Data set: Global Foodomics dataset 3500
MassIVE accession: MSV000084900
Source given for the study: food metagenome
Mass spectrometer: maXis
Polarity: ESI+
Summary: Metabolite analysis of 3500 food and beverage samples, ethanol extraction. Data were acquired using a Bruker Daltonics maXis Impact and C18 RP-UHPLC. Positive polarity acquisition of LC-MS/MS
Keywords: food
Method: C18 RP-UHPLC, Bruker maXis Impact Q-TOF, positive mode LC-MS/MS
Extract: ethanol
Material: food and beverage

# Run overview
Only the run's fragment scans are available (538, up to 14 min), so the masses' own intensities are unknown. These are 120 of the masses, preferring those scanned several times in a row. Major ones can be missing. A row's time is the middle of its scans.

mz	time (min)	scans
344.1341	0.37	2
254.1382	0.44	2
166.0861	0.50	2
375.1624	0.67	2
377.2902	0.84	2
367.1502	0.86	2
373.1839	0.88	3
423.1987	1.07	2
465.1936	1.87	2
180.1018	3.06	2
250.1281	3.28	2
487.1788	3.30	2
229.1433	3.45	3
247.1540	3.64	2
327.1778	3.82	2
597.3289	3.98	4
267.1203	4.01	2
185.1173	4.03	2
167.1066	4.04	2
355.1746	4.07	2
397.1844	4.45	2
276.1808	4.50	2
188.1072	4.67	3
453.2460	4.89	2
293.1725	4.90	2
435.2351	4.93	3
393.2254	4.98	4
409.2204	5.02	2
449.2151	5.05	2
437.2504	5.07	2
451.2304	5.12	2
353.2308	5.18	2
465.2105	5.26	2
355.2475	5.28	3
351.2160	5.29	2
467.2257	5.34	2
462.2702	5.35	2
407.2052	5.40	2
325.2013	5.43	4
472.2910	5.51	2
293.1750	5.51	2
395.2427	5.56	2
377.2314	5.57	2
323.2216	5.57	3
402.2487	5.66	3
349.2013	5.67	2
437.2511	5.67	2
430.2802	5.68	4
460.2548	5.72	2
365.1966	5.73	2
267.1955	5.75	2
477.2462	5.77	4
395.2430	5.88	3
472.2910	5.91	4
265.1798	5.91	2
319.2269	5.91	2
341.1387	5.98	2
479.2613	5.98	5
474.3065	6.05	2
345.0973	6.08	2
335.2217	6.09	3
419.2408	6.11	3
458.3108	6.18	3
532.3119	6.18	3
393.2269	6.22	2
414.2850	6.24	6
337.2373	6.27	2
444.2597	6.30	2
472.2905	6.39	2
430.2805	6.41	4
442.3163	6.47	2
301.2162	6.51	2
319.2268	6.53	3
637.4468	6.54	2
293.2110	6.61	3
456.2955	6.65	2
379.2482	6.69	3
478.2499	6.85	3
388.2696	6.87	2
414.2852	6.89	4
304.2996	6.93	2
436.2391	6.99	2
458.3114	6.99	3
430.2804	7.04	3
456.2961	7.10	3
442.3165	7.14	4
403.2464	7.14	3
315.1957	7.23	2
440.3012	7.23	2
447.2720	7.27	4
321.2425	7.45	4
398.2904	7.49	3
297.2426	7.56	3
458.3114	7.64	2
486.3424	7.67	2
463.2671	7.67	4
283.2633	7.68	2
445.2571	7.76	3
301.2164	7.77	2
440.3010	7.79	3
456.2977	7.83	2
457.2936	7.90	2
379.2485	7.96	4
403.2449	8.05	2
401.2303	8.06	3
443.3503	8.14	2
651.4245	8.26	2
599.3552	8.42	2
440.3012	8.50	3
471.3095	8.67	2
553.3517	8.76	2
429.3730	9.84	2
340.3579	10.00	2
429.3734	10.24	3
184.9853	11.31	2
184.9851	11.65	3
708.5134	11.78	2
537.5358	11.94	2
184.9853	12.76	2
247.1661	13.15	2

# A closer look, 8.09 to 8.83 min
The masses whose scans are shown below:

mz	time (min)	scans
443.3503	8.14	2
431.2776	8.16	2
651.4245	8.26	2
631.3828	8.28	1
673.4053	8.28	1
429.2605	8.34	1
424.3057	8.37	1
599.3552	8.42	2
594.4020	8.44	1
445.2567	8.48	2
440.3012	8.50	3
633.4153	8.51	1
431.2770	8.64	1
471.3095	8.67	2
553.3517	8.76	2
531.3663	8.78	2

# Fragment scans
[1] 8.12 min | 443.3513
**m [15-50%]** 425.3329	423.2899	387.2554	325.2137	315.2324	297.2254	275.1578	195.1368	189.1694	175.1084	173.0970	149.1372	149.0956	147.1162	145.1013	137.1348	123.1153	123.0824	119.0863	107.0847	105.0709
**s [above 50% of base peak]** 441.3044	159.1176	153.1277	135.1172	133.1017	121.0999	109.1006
Tentative formulas, best first: C29H47O3+ 0.64. Assuming C29H47O3+: assigned product ions: 315.2324 C21H31O2+, 195.1368 C12H19O2+, 159.1176 C12H15+, 147.1162 C11H15+, 145.1013 C11H13+, 119.0863 C9H11+, 109.1006 C8H13+, 107.0847 C8H11+.

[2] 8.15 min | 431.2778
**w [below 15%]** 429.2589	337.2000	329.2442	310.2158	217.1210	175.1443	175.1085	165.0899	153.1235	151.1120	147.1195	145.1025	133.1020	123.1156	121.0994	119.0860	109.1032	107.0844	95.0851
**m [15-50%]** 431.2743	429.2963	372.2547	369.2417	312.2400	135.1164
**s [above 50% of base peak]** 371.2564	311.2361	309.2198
Likely formula C24H40O5 ([M+Na]+, ion C24H40NaO5+). Confidence 0.95.
Peak assignments: 431.2743 = C24H40NaO5+ precursor | 329.2442 = C20H34NaO2+ | 311.2361 = C22H31O+ | 217.1210 = C14H17O2+ | 175.1085 = C10H16NaO+ | 165.0899 = C10H13O2+ | 119.0860 = C9H11+ | 107.0844 = C8H11+ | 95.0851 = C7H11+

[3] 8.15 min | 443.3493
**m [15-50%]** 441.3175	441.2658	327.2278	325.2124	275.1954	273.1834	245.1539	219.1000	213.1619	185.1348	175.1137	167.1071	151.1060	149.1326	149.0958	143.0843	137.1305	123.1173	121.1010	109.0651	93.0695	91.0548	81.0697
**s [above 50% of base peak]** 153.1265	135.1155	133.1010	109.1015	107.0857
Composition C29H47O3+; not identified further. This scan alone may not settle the call. Confidence 0.94.
Peak assignments: 273.1834 = C18H25O2+ | 245.1539 = C16H21O2+ | 219.1000 = C13H15O3+ | 167.1071 = C10H15O2+ | 149.1326 = C11H17+ | 109.1015 = C8H13+ | 109.0651 = C7H9O+ | 107.0857 = C8H11+ | 93.0695 = C7H9+ | 91.0548 = C7H7+ | 81.0697 = C6H9+

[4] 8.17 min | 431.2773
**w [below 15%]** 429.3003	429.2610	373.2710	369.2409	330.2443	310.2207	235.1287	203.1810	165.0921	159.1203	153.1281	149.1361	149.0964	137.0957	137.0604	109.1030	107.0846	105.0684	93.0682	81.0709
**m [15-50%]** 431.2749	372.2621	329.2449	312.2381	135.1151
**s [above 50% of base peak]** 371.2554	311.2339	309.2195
Likely formula C24H40O5 ([M+Na]+, ion C24H40NaO5+). Confidence 0.95.
Peak assignments: 431.2749 = C24H40NaO5+ precursor | 372.2621 = C22H37NaO3+• | 371.2554 = C22H36NaO3+ | 329.2449 = C20H34NaO2+ | 311.2339 = C20H32NaO+ | 235.1287 = C12H20NaO3+ | 137.0957 = C9H13O+ | 107.0846 = C8H11+

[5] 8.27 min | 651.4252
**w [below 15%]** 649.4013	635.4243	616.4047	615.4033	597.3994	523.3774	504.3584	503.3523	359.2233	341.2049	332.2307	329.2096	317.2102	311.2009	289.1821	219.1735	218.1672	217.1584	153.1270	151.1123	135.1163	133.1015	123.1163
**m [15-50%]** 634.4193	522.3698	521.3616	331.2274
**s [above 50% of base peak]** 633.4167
C40H59O7+ fits the precursor's mass; [M+H]+ of C40H58O7. Structure not assigned.
Peak assignments: 633.4167 = C40H57O6+ | 615.4033 = C40H55O5+ | 522.3698 = C34H50O4+• | 521.3616 = C34H49O4+ | 503.3523 = C34H47O3+ | 359.2233 = C22H31O4+ | 331.2274 = C21H31O3+ | 329.2096 = C21H29O3+ | 317.2102 = C20H29O3+ | 311.2009 = C21H27O2+ | 217.1584 = C15H21O+

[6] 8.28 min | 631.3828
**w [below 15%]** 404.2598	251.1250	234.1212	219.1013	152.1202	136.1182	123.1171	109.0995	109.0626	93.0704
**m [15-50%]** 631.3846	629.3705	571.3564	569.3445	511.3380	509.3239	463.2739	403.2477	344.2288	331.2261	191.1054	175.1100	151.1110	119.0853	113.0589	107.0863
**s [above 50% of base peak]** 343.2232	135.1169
Fragments with one fitting formula: 119.0853 C9H11+, 107.0863 C8H11+, 93.0704 C7H9+.

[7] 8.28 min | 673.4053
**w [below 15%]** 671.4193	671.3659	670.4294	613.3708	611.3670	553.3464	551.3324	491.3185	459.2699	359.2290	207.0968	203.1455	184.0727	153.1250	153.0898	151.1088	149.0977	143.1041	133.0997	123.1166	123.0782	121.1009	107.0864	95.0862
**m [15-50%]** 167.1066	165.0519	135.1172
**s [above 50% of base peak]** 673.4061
Appears at about the same time as scan 5, and together they fit one molecule, C40H58O7, as [M+H]+ there and [M+Na]+ here. Without that clue: Fragments with one fitting formula: 107.0864 C8H11+, 95.0862 C7H11+.

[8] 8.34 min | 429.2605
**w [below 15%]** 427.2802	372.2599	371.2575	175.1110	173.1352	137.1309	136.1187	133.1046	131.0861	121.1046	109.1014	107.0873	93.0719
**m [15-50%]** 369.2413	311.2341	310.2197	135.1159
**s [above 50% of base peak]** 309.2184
Likely formula C24H38O5 ([M+Na]+, ion C24H38NaO5+). Confidence 0.97. Likely class: Prenol lipids.
Peak assignments: 371.2575 = C24H35O3+ | 311.2341 = C20H32NaO+ | 309.2184 = C20H30NaO+ | 175.1110 = C12H15O+ | 131.0861 = C10H11+ | 109.1014 = C8H13+

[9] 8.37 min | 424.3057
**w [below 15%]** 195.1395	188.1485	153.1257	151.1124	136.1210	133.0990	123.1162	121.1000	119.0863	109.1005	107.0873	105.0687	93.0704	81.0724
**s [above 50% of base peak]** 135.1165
Comes out with scan 8, and the two masses fit one molecule, C24H38O5, as [M+Na]+ there and [M+NH4]+ here. The ion is then C24H42NO5+.
Peak assignments: 119.0863 = C9H11+ | 109.1005 = C8H13+ | 93.0704 = C7H9+

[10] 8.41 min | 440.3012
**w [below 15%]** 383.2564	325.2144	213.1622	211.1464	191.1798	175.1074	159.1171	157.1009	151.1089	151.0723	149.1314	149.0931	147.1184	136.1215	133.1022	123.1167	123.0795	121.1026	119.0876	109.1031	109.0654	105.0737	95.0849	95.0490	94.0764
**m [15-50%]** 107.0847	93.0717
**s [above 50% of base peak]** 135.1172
Likely formula C24H38O6 ([M+NH4]+, ion C24H42NO6+). This scan alone may not settle the call. Confidence 0.89.
Peak assignments: 325.2144 = C22H29O2+ | 213.1622 = C16H21+ | 191.1798 = C14H23+ | 159.1171 = C12H15+ | 157.1009 = C12H13+ | 149.1314 = C11H17+ | 109.0654 = C7H9O+ | 107.0847 = C8H11+ | 95.0849 = C7H11+ | 95.0490 = C6H7O+

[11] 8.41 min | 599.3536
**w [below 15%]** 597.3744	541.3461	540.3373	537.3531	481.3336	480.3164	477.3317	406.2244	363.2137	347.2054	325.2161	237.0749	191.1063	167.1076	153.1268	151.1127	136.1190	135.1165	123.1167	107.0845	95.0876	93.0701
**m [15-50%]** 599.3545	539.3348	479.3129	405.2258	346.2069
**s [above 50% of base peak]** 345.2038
Likely formula C33H52O8 ([M+Na]+, ion C33H52NaO8+). Confidence 0.76.
Peak assignments: 599.3545 = C33H52NaO8+ precursor | 541.3461 = C31H50NaO6+

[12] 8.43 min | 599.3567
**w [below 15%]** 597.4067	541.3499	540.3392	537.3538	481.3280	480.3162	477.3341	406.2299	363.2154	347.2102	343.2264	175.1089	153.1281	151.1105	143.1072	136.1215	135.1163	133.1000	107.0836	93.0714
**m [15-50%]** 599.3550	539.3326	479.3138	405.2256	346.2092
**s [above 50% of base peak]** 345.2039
Likely formula C33H52O8 ([M+Na]+, ion C33H52NaO8+). Confidence 0.76.
Peak assignments: 599.3550 = C33H52NaO8+ precursor | 539.3326 = C31H48NaO6+

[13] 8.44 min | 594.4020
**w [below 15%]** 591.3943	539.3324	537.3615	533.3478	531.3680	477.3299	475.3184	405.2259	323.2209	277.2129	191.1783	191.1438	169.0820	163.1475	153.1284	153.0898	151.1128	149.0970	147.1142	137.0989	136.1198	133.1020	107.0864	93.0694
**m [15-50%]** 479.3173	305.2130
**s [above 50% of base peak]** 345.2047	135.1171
Comes out with scan 11, and the two masses fit one molecule, C33H52O8, as [M+Na]+ there and [M+NH4]+ here. So this ion is probably C33H56NO8+.
Peak assignments: 533.3478 = C31H49O7+ | 531.3680 = C32H51O6+ | 479.3173 = C31H43O4+ | 475.3184 = C32H43O3+ | 405.2259 = C23H33O6+ | 345.2047 = C21H29O4+ | 323.2209 = C19H31O4+ | 305.2130 = C22H27N+• | 191.1783 = C14H23+ | 191.1438 = C13H19O+ | 163.1475 = C12H19+ | 93.0694 = C7H9+
Possible structures for C33H52O8 [M+NH4]+ (probability): calcidiol 3-O-(beta-glucuronide), C=C1CCC(OC2OC(C(=O)O)C(O)C(O)C2O)CC1=CC=C1CCCC2(C)C1CCC2C(C)CCCC(C)(C)O 0.14 | none of these 0.86

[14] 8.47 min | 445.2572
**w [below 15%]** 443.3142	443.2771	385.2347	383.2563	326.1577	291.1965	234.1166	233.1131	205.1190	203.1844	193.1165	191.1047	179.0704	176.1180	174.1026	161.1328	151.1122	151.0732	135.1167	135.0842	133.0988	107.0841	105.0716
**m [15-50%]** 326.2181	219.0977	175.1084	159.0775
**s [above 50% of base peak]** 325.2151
Appears at about the same time as scan 10, and together they fit one molecule, C24H38O6, as [M+NH4]+ there and [M+Na]+ here. So this ion is probably C24H38NaO6+.
Peak assignments: 385.2347 = C22H34NaO4+ | 383.2563 = C23H36NaO3+ | 233.1131 = C12H18NaO3+ | 219.0977 = C11H16NaO3+ | 205.1190 = C11H18NaO2+ | 191.1047 = C10H16NaO2+ | 179.0704 = C10H11O3+ | 175.1084 = C10H16NaO+ | 159.0775 = C9H12NaO+ | 151.0732 = C7H12NaO2+

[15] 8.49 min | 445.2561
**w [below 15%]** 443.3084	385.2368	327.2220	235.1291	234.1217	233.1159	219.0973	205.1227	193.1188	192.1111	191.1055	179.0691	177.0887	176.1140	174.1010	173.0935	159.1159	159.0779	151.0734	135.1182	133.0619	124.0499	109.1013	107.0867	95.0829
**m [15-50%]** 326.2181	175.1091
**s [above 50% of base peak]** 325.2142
Appears at about the same time as scan 10, and together they fit one molecule, C24H38O6, as [M+NH4]+ there and [M+Na]+ here. The ion is then C24H38NaO6+.
Peak assignments: 385.2368 = C24H33O4+ | 193.1188 = C10H18NaO2+ | 191.1055 = C12H15O2+ | 175.1091 = C10H16NaO+ | 173.0935 = C10H14NaO+ | 159.0779 = C9H12NaO+ | 151.0734 = C7H12NaO2+ | 133.0619 = C7H10NaO+ | 109.1013 = C8H13+

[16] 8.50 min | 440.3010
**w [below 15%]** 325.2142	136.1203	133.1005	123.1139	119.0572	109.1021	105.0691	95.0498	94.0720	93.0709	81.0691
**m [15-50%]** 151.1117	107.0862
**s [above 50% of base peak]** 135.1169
Likely formula C24H38O6 ([M+NH4]+, ion C24H42NO6+). Confidence 0.93.
Peak assignments: 325.2142 = C22H29O2+ | 107.0862 = C8H11+ | 95.0498 = C6H7O+

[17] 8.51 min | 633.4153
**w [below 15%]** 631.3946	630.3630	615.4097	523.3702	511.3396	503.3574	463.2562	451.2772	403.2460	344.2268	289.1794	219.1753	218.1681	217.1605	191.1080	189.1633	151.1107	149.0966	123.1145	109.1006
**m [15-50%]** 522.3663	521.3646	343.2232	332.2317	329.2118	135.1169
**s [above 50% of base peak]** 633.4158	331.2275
Fragments with one fitting formula: 109.1006 C8H13+.

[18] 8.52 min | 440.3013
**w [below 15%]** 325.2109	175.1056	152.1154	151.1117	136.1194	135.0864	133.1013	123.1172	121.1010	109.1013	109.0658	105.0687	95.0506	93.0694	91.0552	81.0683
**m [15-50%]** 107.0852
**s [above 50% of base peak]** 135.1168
Best ion formula, uncertain: C24H42NO6+. Confidence 0.51.
Peak assignments: 109.1013 = C8H13+ | 107.0852 = C8H11+ | 93.0694 = C7H9+

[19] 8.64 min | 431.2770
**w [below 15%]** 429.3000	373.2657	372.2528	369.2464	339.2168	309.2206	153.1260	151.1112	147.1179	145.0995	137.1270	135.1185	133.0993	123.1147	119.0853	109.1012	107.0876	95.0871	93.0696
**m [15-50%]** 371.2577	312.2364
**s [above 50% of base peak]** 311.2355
Likely formula C24H40O5 ([M+Na]+, ion C24H40NaO5+). Confidence 0.91.
Peak assignments: 371.2577 = C24H35O3+ | 339.2168 = C19H31O5+ | 309.2206 = C22H29O+ | 119.0853 = C9H11+ | 109.1012 = C8H13+ | 93.0696 = C7H9+

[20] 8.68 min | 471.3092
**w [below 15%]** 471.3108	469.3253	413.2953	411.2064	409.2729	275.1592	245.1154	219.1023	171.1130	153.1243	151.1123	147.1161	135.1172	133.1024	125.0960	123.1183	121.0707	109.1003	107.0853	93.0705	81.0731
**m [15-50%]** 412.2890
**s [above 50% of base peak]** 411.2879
Likely formula C27H44O5 ([M+Na]+, ion C27H44NaO5+). Confidence 0.93.
Peak assignments: 471.3108 = C27H44NaO5+ precursor | 147.1161 = C11H15+ | 109.1003 = C8H13+ | 107.0853 = C8H11+
Possible structures for C27H44O5 [M+Na]+ (probability): COC(=O)CCC(C)C1CCC2C3CCC4CC(OC(C)=O)CCC4(C)C3CC(O)C12C 0.14 | none of these 0.86

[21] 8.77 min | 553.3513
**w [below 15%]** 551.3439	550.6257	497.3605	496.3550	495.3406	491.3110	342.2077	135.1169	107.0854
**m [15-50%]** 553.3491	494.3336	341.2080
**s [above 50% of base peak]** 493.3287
Likely formula C32H50O6 ([M+Na]+, ion C32H50NaO6+). Confidence 0.95.
Peak assignments: 553.3491 = C32H50NaO6+ precursor | 493.3287 = C30H46NaO4+ | 491.3110 = C30H44NaO4+ | 341.2080 = C20H30NaO3+

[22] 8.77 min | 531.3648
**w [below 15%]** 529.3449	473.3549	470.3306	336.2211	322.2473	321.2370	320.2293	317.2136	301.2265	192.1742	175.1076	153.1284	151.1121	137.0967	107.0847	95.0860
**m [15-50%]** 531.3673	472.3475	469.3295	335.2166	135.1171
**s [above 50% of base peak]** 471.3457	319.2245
Elutes with scan 21, and together they fit one molecule, C32H50O6, as [M+Na]+ there and [M+H]+ here. So this ion is probably C32H51O6+.
Peak assignments: 531.3673 = C32H51O6+ precursor | 471.3457 = C30H47O4+ | 469.3295 = C30H45O4+ | 319.2245 = C20H31O3+ | 137.0967 = C9H13O+ | 107.0847 = C8H11+ | 95.0860 = C7H11+

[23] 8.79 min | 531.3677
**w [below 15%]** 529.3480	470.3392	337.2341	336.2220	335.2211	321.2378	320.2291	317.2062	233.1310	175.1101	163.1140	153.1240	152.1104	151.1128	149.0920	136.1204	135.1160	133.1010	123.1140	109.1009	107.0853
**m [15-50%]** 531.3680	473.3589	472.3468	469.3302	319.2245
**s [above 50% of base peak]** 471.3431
Elutes with scan 21, and the two masses fit one molecule, C32H50O6, as [M+Na]+ there and [M+H]+ here. Going by this scan only: Likely formula C30H52O6 ([M+Na]+, ion C30H52NaO6+). Confidence 0.86.
Peak assignments: 531.3680 = C30H52NaO6+ precursor | 471.3431 = C28H48NaO4+ | 337.2341 = C18H34NaO4+ | 335.2211 = C20H31O4+ | 321.2378 = C18H34NaO3+

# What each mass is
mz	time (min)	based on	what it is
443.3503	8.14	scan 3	probably C29H47O3+
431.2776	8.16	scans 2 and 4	probably C24H40O5 [M+Na]+
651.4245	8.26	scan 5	probably C40H58O7 [M+H]+
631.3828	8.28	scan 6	no label
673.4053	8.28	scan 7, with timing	probably [M+Na]+ of the molecule that gives 651.4245 (C40H58O7)
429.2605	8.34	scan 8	probably C24H38O5 [M+Na]+
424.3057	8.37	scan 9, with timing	probably [M+NH4]+ of the molecule that gives 429.2605 (C24H38O5)
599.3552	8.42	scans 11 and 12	probably C33H52O8 [M+Na]+
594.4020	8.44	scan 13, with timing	probably [M+NH4]+ of the molecule that gives 599.3552 (C33H52O8)
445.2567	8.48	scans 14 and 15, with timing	probably [M+Na]+ of the molecule that gives 440.3012 (C24H38O6)
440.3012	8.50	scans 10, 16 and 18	probably C24H38O6 [M+NH4]+
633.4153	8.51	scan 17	no label
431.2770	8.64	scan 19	probably C24H40O5 [M+Na]+
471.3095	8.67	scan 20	probably C27H44O5 [M+Na]+
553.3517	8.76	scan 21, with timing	probably [M+Na]+ of the molecule that gives 531.3663 (C32H50O6)
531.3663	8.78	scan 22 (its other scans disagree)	probably C32H50O6 [M+H]+

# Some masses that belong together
- At 8.26 min, 2 masses probably come from one molecule, C40H58O7: 651.4245 [M+H]+ and 673.4053 [M+Na]+.
- At 8.34 min, 2 masses probably come from one molecule, C24H38O5: 429.2605 [M+Na]+ and 424.3057 [M+NH4]+.
- At 8.42 min, 2 masses probably come from one molecule, C33H52O8: 599.3552 [M+Na]+ and 594.4020 [M+NH4]+.
- At 8.50 min, 2 masses probably come from one molecule, C24H38O6: 440.3012 [M+NH4]+ and 445.2567 [M+Na]+.
- At 8.78 min, 2 masses probably come from one molecule, C32H50O6: 531.3663 [M+H]+ and 553.3517 [M+Na]+.